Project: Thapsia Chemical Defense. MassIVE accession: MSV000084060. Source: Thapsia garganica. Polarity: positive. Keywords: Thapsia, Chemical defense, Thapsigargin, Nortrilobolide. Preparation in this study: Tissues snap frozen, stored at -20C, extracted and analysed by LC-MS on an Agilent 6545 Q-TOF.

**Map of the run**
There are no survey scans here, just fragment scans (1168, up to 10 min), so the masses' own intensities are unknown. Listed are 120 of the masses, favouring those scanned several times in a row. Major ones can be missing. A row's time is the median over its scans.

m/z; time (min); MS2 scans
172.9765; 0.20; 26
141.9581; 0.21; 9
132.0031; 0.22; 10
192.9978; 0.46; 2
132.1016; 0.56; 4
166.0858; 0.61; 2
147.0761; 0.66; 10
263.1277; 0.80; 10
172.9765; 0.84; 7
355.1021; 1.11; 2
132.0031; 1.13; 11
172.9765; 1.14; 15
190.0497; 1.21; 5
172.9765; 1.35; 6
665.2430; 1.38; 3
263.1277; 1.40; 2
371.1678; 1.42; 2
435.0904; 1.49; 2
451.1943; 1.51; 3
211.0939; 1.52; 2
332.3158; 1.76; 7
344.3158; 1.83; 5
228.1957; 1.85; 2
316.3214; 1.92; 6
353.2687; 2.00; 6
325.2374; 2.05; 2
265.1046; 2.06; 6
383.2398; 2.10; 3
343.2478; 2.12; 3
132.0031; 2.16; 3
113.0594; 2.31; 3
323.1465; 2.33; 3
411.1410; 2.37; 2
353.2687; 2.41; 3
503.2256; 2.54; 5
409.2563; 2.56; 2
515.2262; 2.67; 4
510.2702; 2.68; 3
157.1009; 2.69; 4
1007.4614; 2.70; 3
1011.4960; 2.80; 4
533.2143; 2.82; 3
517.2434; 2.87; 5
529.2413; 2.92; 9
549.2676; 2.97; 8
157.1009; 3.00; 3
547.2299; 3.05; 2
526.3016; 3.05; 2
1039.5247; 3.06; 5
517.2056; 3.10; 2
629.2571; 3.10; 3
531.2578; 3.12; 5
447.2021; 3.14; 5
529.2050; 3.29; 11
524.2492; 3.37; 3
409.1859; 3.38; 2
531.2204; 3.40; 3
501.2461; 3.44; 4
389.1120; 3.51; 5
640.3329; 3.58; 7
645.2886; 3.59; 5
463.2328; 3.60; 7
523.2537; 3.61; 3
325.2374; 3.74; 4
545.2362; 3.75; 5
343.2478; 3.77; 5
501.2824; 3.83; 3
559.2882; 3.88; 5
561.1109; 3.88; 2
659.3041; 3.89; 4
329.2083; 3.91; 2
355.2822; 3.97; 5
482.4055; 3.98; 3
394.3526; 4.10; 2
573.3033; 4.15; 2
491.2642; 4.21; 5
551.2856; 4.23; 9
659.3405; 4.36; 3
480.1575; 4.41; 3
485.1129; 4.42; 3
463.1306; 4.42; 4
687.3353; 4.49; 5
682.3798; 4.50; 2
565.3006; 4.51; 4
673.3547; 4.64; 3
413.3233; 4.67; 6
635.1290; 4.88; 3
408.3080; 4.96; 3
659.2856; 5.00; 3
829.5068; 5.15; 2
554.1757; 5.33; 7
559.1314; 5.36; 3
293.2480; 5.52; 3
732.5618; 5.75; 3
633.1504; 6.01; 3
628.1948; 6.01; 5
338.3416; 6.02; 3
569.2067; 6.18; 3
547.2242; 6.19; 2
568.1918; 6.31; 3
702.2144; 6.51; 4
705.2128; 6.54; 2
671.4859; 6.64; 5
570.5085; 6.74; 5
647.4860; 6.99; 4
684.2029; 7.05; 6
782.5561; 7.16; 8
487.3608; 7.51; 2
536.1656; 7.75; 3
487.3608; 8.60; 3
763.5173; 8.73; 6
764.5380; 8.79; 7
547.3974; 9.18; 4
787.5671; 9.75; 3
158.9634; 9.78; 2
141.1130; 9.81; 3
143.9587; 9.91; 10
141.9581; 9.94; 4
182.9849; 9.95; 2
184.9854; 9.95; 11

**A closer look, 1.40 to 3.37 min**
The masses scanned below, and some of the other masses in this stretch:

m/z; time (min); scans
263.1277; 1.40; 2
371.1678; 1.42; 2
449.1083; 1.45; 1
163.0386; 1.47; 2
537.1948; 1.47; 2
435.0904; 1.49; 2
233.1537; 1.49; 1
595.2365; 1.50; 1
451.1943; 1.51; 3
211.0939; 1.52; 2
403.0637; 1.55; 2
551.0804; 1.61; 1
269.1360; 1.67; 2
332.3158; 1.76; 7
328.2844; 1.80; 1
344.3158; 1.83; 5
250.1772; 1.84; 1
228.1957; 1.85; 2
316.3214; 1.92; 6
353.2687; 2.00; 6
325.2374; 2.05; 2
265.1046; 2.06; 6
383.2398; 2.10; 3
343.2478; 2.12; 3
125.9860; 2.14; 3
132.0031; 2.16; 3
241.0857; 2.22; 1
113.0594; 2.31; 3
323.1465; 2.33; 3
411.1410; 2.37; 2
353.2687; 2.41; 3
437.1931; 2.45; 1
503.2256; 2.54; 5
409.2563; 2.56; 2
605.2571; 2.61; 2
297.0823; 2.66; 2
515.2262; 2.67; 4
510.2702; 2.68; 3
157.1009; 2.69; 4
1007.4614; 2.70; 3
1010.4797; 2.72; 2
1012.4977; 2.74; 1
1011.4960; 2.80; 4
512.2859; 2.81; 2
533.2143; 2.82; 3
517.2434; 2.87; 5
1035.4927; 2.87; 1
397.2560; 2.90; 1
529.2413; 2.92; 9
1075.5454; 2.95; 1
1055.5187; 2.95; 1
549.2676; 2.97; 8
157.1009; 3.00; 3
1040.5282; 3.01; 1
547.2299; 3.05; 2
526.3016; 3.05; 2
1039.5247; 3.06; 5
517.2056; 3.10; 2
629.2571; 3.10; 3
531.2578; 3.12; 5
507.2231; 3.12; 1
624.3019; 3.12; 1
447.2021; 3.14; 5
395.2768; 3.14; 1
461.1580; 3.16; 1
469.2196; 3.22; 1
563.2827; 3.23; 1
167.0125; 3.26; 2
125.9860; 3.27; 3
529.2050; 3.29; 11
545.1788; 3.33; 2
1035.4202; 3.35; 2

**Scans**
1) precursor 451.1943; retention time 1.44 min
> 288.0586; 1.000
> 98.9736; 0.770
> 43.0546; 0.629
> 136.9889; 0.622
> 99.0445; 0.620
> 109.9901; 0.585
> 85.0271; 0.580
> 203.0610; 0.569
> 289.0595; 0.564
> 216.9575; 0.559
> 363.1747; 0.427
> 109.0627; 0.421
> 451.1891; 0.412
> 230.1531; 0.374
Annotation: Tentative composition C21H32NaO9+. A better scan would help confirm this.
Peaks: 43.0546 C3H7+; 85.0271 C4H5O2+; 99.0445 C5H7O2+; 109.0627 C5H10NaO+; 363.1747 C18H28NaO6+ loss of C3H4O3; 451.1891 C21H32NaO9+ precursor

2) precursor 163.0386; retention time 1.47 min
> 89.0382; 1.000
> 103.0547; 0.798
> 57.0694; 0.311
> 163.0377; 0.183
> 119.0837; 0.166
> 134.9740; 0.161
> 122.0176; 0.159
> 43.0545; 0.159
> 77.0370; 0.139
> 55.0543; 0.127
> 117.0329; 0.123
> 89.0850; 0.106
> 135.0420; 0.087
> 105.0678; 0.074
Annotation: Likely formula C9H6O3 ([M+H]+, ion C9H7O3+).
Peaks: 89.0382 C7H5+ loss of C2H2O3; 117.0329 C8H5O+ loss of CH2O2; 163.0377 C9H7O3+ precursor

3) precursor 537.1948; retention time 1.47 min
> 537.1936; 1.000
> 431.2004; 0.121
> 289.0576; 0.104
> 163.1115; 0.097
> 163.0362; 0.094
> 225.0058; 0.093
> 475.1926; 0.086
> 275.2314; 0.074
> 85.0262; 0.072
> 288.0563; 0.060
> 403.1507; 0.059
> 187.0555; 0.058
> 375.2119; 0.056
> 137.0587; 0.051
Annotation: Tentative composition C24H34NaO12+.
Peaks: 85.0262 C2H6NaO2+; 137.0587 C8H9O2+; 163.0362 C7H8NaO3+; 163.1115 C11H15O+; 375.2119 C20H32NaO5+; 431.2004 C22H32NaO7+; 475.1926 C23H32NaO9+ loss of CH2O3; 537.1936 C24H34NaO12+ precursor

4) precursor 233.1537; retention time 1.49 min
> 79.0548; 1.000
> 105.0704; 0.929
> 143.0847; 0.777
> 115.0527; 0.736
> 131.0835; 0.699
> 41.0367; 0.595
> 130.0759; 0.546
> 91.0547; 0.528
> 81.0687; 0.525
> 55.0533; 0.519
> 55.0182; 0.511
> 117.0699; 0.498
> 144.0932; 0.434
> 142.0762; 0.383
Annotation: Likely formula C15H20O2 ([M+H]+, ion C15H21O2+).
Chance of each structure for C15H20O2 [M+H]+: Atractylenolide II, C=C1CCCC2(C)CC3OC(=O)C(C)=C3CC12 0.07; mokkolactone, C=C1CCC2C(C)C(=O)OC2C2C(=C)CCC12 0.04; C=C1CCC2=C(C)CC3OC(=O)C(C)C3CC12 0.04; not listed 0.85
Peaks: 55.0182 C3H3O+; 55.0533 C4H7+; 79.0548 C6H7+; 81.0687 C6H9+; 91.0547 C7H7+; 105.0704 C8H9+; 115.0527 C9H7+; 117.0699 C9H9+; 142.0762 C11H10+•; 143.0847 C11H11+ loss of C4H10O2; 144.0932 C11H12+•

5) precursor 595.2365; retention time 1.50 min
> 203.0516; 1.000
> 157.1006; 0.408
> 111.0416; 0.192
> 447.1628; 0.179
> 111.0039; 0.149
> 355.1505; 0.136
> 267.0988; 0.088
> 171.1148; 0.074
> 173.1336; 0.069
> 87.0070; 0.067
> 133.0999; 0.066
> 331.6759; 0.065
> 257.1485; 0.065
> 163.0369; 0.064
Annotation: Likely formula C27H40O13 ([M+Na]+, ion C27H40NaO13+).
Peaks: 87.0070 C3H3O3+; 111.0039 C3H4NaO3+; 111.0416 C4H8NaO2+; 133.0999 C10H13+; 157.1006 C12H13+; 163.0369 C7H8NaO3+; 203.0516 C6H12NaO6+; 257.1485 C15H22NaO2+; 355.1505 C19H24NaO5+; 447.1628 C21H28NaO9+

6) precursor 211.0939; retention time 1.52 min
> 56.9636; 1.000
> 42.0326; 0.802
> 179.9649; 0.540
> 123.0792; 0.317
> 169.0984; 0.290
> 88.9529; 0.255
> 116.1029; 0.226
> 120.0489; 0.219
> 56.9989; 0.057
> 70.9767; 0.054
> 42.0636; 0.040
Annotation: Tentative composition C9H16NaO4+. A better scan would help confirm this. Some main peaks are unassigned, so the spectrum may be mixed.

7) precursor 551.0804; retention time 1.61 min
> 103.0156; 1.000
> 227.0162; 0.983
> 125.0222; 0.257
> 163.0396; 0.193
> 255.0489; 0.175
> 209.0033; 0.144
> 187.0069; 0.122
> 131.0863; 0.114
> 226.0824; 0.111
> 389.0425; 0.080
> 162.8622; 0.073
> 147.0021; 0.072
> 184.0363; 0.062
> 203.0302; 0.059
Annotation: [M+Na]+ of C25H20O13; a weak lead is O=C(C=Cc1ccc(O)c(O)c1)OC1C=C(C(=O)O)OC(C(=O)O)C1OC(=O)C=Cc1ccc(O)c(O)c1 or something close to it.
Chance of each structure for C25H20O13 [M+Na]+: O=C(C=Cc1ccc(O)c(O)c1)OC1C=C(C(=O)O)OC(C(=O)O)C1OC(=O)C=Cc1ccc(O)c(O)c1 0.49; not listed 0.51
Peaks: 103.0156 C5H4NaO+; 125.0222 C6H5O3+; 131.0863 C10H11+; 163.0396 C9H7O3+; 203.0302 C9H8NaO4+; 226.0824 C11H14O5+•; 227.0162 C7H8NaO7+; 255.0489 C11H11O7+

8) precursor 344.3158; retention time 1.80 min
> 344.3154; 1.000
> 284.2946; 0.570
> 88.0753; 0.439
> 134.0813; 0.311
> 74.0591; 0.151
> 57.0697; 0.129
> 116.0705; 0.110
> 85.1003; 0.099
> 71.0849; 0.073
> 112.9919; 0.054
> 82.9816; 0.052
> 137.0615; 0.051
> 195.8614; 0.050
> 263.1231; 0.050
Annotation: Likely formula C20H41NO3 ([M+H]+, ion C20H42NO3+).
Peaks: 57.0697 C4H9+; 71.0849 C5H11+; 74.0591 C3H8NO+; 85.1003 C6H13+; 88.0753 C4H10NO+; 116.0705 C5H10NO2+; 134.0813 C5H12NO3+; 284.2946 C18H38NO+ loss of C2H4O2; 344.3154 C20H42NO3+ precursor

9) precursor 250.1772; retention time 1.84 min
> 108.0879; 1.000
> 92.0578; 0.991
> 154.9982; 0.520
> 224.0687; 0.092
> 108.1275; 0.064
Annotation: The ion is C13H25NNaO2+. This ion alone may not settle the call. Some main peaks are unassigned, so the spectrum may be mixed.

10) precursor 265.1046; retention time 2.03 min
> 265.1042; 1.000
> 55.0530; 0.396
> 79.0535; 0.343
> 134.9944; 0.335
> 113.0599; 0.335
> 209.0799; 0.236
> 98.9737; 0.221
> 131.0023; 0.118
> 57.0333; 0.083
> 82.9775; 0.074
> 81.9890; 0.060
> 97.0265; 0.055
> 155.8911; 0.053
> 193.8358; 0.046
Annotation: Tentative composition C12H18NaO5+. A better scan would help confirm this.
Peaks: 55.0530 C4H7+; 57.0333 C3H5O+; 79.0535 C6H7+; 97.0265 C3H6NaO2+; 113.0599 C6H9O2+; 209.0799 C11H13O4+; 265.1042 C12H18NaO5+ precursor

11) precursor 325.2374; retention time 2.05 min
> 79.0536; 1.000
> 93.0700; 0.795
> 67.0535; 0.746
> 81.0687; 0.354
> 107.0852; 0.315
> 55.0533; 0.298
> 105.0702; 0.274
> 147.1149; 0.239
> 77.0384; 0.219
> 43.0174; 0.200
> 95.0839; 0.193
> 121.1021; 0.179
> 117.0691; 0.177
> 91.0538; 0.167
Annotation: Likely formula C19H32O4 ([M+H]+, ion C19H33O4+).
Peaks: 43.0174 C2H3O+; 55.0533 C4H7+; 67.0535 C5H7+; 77.0384 C6H5+; 79.0536 C6H7+; 81.0687 C6H9+; 91.0538 C7H7+; 93.0700 C7H9+; 105.0702 C8H9+; 107.0852 C8H11+; 117.0691 C9H9+

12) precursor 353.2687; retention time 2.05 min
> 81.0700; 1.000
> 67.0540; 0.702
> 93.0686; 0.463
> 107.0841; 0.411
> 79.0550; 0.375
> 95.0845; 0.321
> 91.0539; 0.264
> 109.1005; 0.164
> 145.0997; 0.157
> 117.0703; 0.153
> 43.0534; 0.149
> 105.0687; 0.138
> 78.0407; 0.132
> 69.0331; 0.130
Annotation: Likely the lipid MG 18:3 (C21H36O4, [M+H]+).
Peaks: 43.0534 C3H7+; 67.0540 C5H7+; 69.0331 C4H5O+; 79.0550 C6H7+; 81.0700 C6H9+; 91.0539 C7H7+; 93.0686 C7H9+; 95.0845 C7H11+; 105.0687 C8H9+; 107.0841 C8H11+; 109.1005 C8H13+; 117.0703 C9H9+; 145.0997 C11H13+

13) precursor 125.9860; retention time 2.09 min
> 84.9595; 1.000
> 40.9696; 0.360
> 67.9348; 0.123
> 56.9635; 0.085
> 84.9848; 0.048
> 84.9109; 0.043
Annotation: Reads as inorganic or metal-containing ion.

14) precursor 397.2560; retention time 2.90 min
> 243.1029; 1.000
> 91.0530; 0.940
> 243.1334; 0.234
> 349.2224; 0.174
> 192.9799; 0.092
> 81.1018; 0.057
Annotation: Tentative composition C22H37O6+. A better scan would help confirm this. Some main peaks are unassigned, so the spectrum may be mixed.

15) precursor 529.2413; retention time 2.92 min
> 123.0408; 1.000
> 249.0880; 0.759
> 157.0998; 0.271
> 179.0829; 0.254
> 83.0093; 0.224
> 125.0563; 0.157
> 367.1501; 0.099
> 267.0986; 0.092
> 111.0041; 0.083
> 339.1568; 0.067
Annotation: Tentative composition C27H38NaO9+.
Chance of each structure for C27H38O9 [M+Na]+: CC=C(C)C(=O)OC1C=C(C)C2C3OC(=O)C(C)(O)C3C(OC(=O)C(C)CC)CC(C)(OC(C)=O)C12 0.21; not listed 0.79
Peaks: 83.0093 C2H4NaO2+; 111.0041 C3H4NaO3+; 123.0408 C5H8NaO2+; 125.0563 C5H10NaO2+; 157.0998 C12H13+; 249.0880 C15H14NaO2+; 267.0986 C15H16NaO3+; 367.1501 C20H24NaO5+

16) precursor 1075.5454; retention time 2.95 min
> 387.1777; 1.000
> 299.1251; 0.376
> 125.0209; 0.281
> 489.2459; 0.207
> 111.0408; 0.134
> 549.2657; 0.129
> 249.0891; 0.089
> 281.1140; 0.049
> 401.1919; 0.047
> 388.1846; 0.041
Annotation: Tentative composition C54H84NaO20+.
Peaks: 111.0408 C4H8NaO2+; 125.0209 C4H6NaO3+; 281.1140 C16H18NaO3+

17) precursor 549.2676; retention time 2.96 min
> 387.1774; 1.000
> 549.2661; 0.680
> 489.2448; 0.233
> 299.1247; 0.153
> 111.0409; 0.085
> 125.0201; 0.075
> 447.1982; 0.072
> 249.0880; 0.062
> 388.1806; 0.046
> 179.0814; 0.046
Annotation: Tentative composition C27H42NaO10+.
Peaks: 111.0409 C4H8NaO2+; 125.0201 C4H6NaO3+; 387.1774 C20H28NaO6+; 489.2448 C25H38NaO8+ loss of C2H4O2; 549.2661 C27H42NaO10+ precursor

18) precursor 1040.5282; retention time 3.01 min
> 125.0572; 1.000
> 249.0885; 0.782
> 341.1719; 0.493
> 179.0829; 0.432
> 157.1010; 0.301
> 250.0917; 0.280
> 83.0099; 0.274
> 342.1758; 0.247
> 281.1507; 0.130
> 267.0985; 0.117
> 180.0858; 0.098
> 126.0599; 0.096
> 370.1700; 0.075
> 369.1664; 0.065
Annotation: The ion is C54H80NaO18+. What was isolated is the M+1 isotope of that ion.

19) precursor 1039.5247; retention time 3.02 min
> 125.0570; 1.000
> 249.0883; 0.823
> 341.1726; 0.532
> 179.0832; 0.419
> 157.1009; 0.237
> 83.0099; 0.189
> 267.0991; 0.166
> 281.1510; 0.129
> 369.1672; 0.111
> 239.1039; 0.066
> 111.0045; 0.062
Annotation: Tentative composition C54H80NaO18+.
Peaks: 83.0099 C2H4NaO2+; 111.0045 C3H4NaO3+; 125.0570 C5H10NaO2+; 157.1009 C12H13+; 239.1039 C14H16NaO2+; 249.0883 C15H14NaO2+

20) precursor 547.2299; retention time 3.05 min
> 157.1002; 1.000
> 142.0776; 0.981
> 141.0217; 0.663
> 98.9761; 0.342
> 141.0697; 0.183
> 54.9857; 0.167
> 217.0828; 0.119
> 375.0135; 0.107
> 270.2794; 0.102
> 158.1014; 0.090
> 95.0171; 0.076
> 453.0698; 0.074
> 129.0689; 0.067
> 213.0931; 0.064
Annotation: Likely formula C27H40O9 ([M+K]+, ion C27H40KO9+). This ion alone may not settle the call.
Peaks: 129.0689 C10H9+; 141.0697 C11H9+; 142.0776 C11H10+•; 157.1002 C12H13+; 217.0828 C8H18KO4+

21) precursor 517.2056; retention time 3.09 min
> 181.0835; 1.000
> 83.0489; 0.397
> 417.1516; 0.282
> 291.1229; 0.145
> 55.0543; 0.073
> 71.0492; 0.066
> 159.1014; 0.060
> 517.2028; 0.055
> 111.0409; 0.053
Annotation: Likely formula C25H34O10 ([M+Na]+, ion C25H34NaO10+).
Chance of each structure for C25H34O10 [M+Na]+: CC=C(C)C(=O)OC(c1cc(OC)c2c(c1)OCO2)C(C)OC(=O)C(C)(O)C(C)OC(=O)CCC 0.48; CC=C(C)C(=O)OC(c1cc(OC)c2c(c1)OCO2)C(C)OC(=O)C(O)C(C)OC(=O)CC(C)C 0.09; COc1cc(C(OC(=O)C=C(C)C)C(C)OC(=O)C(O)C(C)OC(=O)CC(C)C)cc2c1OCO2 0.03; not listed 0.40
Peaks: 55.0543 C4H7+; 71.0492 C4H7O+; 83.0489 C5H7O+; 111.0409 C4H8NaO2+; 159.1014 C8H15O3+; 181.0835 C8H14NaO3+; 291.1229 C16H19O5+; 517.2028 C25H34NaO10+ precursor

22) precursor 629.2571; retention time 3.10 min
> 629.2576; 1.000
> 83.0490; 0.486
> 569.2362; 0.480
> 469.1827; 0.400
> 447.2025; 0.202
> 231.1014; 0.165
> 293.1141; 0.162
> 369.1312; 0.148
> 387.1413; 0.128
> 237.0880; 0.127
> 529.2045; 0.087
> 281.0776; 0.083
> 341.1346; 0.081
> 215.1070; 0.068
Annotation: Tentative composition C31H42NaO12+.
Peaks: 83.0490 C5H7O+; 215.1070 C14H15O2+; 231.1014 C14H15O3+; 237.0880 C14H14NaO2+; 281.0776 C15H14NaO4+; 293.1141 C17H18NaO3+; 341.1346 C18H22NaO5+; 447.2025 C24H31O8+; 629.2576 C31H42NaO12+ precursor

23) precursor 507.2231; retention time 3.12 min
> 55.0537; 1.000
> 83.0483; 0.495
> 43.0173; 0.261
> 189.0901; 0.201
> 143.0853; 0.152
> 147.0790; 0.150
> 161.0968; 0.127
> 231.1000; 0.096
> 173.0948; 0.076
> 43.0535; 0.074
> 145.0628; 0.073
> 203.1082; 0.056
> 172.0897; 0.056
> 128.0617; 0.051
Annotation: Tentative composition C26H35O10+.
Peaks: 43.0173 C2H3O+; 43.0535 C3H7+; 55.0537 C4H7+; 83.0483 C5H7O+; 143.0853 C11H11+; 147.0790 C10H11O+; 161.0968 C11H13O+; 173.0948 C12H13O+; 189.0901 C12H13O2+; 231.1000 C14H15O3+

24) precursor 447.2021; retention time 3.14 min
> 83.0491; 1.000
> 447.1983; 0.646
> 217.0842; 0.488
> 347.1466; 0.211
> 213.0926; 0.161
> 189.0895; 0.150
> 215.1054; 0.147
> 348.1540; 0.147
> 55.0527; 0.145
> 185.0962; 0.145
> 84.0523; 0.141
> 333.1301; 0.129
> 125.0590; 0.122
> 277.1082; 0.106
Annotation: Likely formula C24H30O8 ([M+H]+, ion C24H31O8+).
Peaks: 83.0491 C5H7O+; 125.0590 C7H9O2+; 185.0962 C13H13O+; 189.0895 C12H13O2+; 215.1054 C14H15O2+; 217.0842 C13H13O3+; 277.1082 C15H17O5+; 333.1301 C18H21O6+; 347.1466 C19H23O6+; 348.1540 C19H24O6+•; 447.1983 C24H31O8+ precursor

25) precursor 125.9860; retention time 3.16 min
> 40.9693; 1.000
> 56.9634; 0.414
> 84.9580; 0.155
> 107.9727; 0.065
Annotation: Reads as inorganic or metal-containing ion.

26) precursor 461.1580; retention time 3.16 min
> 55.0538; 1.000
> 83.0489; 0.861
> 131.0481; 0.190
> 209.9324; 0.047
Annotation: Likely formula C25H26O7 ([M+Na]+, ion C25H26NaO7+). A better scan would help confirm this.
Peaks: 55.0538 C4H7+; 83.0489 C5H7O+; 131.0481 C9H7O+

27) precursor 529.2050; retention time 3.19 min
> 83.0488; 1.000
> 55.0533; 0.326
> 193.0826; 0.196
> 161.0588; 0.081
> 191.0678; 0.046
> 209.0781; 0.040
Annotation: Tentatively Neohelmanthicin A, CC=C(C)C(=O)OC(c1cc(OC)c2c(c1)OCO2)C(C)OC(=O)C(C)(O)C(C)OC(=O)C(C)=CC (C26H34O10, [M+Na]+).
Chance of each structure for C26H34O10 [M+Na]+: Neohelmanthicin A, CC=C(C)C(=O)OC(c1cc(OC)c2c(c1)OCO2)C(C)OC(=O)C(C)(O)C(C)OC(=O)C(C)=CC 0.58; not listed 0.42
Peaks: 55.0533 C4H7+; 83.0488 C5H7O+; 161.0588 C10H9O2+; 191.0678 C9H12NaO3+; 193.0826 C9H14NaO3+; 209.0781 C9H14NaO4+

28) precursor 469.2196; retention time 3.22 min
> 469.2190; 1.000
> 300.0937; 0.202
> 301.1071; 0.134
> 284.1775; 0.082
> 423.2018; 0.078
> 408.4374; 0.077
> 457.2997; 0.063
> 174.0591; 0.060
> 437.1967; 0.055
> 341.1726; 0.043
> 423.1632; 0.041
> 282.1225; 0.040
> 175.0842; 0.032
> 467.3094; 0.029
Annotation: Tentative composition C25H34NaO7+.

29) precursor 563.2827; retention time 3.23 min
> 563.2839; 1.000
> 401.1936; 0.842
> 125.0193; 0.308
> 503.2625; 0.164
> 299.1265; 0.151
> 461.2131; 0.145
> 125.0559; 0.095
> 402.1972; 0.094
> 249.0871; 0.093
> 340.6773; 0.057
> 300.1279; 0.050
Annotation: Tentative composition C28H44NaO10+.
Peaks: 125.0559 C5H10NaO2+; 401.1936 C21H30NaO6+; 563.2839 C28H44NaO10+ precursor

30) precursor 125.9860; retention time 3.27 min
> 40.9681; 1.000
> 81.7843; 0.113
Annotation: Reads as inorganic or metal-containing ion. A better scan would help confirm this.

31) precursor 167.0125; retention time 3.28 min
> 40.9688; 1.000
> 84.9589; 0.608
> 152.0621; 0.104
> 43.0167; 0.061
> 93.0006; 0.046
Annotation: Reads as inorganic or metal-containing ion.

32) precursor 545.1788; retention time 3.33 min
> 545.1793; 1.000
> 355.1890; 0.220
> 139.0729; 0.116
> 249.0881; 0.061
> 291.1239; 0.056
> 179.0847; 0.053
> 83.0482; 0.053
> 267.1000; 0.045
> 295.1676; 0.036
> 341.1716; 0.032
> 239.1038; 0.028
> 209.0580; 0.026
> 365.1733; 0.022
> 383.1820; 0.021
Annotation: Comes out with scan 27, and the two masses fit one molecule, C26H34O10, as [M+Na]+ there and [M+K]+ here. So this ion is probably C26H34KO10+.
Peaks: 83.0482 C5H7O+; 179.0847 C14H11+; 239.1038 C11H20KO3+; 249.0881 C12H18KO3+; 291.1239 C16H19O5+; 545.1793 C26H34KO10+ precursor

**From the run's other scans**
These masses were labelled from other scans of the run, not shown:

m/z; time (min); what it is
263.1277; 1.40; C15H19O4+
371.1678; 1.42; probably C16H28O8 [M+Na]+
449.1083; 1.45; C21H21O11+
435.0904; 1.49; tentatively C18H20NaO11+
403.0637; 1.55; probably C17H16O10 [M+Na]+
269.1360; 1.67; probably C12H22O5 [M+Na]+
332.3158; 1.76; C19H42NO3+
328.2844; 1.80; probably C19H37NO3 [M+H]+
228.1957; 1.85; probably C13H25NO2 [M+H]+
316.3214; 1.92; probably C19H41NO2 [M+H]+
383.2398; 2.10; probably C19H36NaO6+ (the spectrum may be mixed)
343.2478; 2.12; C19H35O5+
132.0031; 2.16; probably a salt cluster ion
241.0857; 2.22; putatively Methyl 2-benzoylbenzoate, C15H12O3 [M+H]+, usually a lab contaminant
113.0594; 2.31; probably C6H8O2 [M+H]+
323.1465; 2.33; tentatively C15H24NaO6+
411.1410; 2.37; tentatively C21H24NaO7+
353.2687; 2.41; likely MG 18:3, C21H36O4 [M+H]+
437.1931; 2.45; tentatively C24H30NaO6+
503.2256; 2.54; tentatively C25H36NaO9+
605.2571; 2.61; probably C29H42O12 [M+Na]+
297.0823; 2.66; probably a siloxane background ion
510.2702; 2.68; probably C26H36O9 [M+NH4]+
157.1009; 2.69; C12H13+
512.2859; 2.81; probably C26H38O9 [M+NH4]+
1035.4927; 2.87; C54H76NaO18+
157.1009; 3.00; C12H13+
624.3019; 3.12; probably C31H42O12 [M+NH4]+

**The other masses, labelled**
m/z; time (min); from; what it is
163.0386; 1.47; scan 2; probably C9H6O3 [M+H]+
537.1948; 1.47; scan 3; tentatively C24H34NaO12+
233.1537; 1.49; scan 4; probably C15H20O2 [M+H]+
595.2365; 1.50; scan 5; probably C27H40O13 [M+Na]+
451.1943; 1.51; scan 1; tentatively C21H32NaO9+
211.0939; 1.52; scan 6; tentatively C9H16NaO4+ (the spectrum may be mixed)
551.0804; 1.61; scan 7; tentatively O=C(C=Cc1ccc(O)c(O)c1)OC1C=C(C(=O)O)OC(C(=O)O)C1OC(=O)C=Cc1ccc(O)c(O)c1 or an isomer, C25H20O13 [M+Na]+
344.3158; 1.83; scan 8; probably C20H41NO3 [M+H]+
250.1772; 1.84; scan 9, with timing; probably [M+Na]+ of the molecule that gives 228.1957 (C13H25NO2)
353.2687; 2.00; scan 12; likely MG 18:3, C21H36O4 [M+H]+
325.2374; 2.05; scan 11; probably C19H32O4 [M+H]+
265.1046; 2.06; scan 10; tentatively C12H18NaO5+
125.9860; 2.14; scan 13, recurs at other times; probably an inorganic or metal-containing ion (perhaps background, or a peak's tail)
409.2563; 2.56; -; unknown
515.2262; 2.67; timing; probably [M+Na]+ of the molecule that gives 510.2702 (C26H36O9)
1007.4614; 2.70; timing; probably [2M+Na]+ of the molecule that gives 510.2702 (C26H36O9)
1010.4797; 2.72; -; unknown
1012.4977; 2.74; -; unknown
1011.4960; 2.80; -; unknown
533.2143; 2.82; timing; probably [M+K]+ of the molecule that gives 512.2859 (C26H38O9)
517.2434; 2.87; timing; probably [M+Na]+ of the molecule that gives 512.2859 (C26H38O9)
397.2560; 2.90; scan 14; tentatively C22H37O6+ (the spectrum may be mixed)
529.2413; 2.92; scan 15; tentatively C27H38NaO9+
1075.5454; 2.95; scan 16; tentatively C54H84NaO20+
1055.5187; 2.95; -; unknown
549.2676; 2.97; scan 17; tentatively C27H42NaO10+
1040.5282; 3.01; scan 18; perhaps an isotope peak of C54H80NaO18+
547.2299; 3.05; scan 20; probably C27H40O9 [M+K]+
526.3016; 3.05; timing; probably [M+NH4]+ of the molecule that gives 547.2299 (C27H40O9)
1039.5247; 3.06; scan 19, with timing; probably [2M+Na]+ of the molecule that gives 547.2299 (C27H40O9)
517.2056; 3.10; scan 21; probably C25H34O10 [M+Na]+
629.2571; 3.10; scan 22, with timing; probably [M+Na]+ of the molecule that gives 624.3019 (C31H42O12)
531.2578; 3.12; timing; probably [M+Na]+ of the molecule that gives 547.2299 (C27H40O9)
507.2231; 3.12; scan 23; tentatively C26H35O10+
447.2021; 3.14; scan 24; probably C24H30O8 [M+H]+
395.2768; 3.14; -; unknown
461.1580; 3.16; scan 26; probably C25H26O7 [M+Na]+
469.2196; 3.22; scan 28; tentatively C25H34NaO7+
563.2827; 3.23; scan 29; tentatively C28H44NaO10+
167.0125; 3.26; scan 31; probably an inorganic or metal-containing ion
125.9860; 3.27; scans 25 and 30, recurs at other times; probably an inorganic or metal-containing ion (perhaps background, or a peak's tail)
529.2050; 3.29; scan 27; tentatively Neohelmanthicin A, C26H34O10 [M+Na]+
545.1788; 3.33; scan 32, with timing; probably [M+K]+ of the molecule that gives 529.2050 (tentatively Neohelmanthicin A)
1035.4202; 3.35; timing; probably [2M+Na]+ of the molecule that gives 529.2050 (tentatively Neohelmanthicin A)

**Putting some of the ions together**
- At 1.85 min, 2 masses probably come from one molecule, C13H25NO2: 228.1957 [M+H]+ and 250.1772 [M+Na]+.
- At 2.68 min, 3 masses probably come from one molecule, C26H36O9: 510.2702 [M+NH4]+, 515.2262 [M+Na]+ and 1007.4614 [2M+Na]+.
- At 2.81 min, 3 masses probably come from one molecule, C26H38O9: 512.2859 [M+NH4]+, 517.2434 [M+Na]+ and 533.2143 [M+K]+.
- At 3.05 min, 4 masses probably come from one molecule, C27H40O9: 547.2299 [M+K]+, 531.2578 [M+Na]+, 526.3016 [M+NH4]+ and 1039.5247 [2M+Na]+.
- At 3.12 min, 2 masses probably come from one molecule, C31H42O12: 624.3019 [M+NH4]+ and 629.2571 [M+Na]+.
- At 3.29 min, 3 masses probably come from one molecule, tentatively Neohelmanthicin A (C26H34O10): 529.2050 [M+Na]+, 545.1788 [M+K]+ and 1035.4202 [2M+Na]+.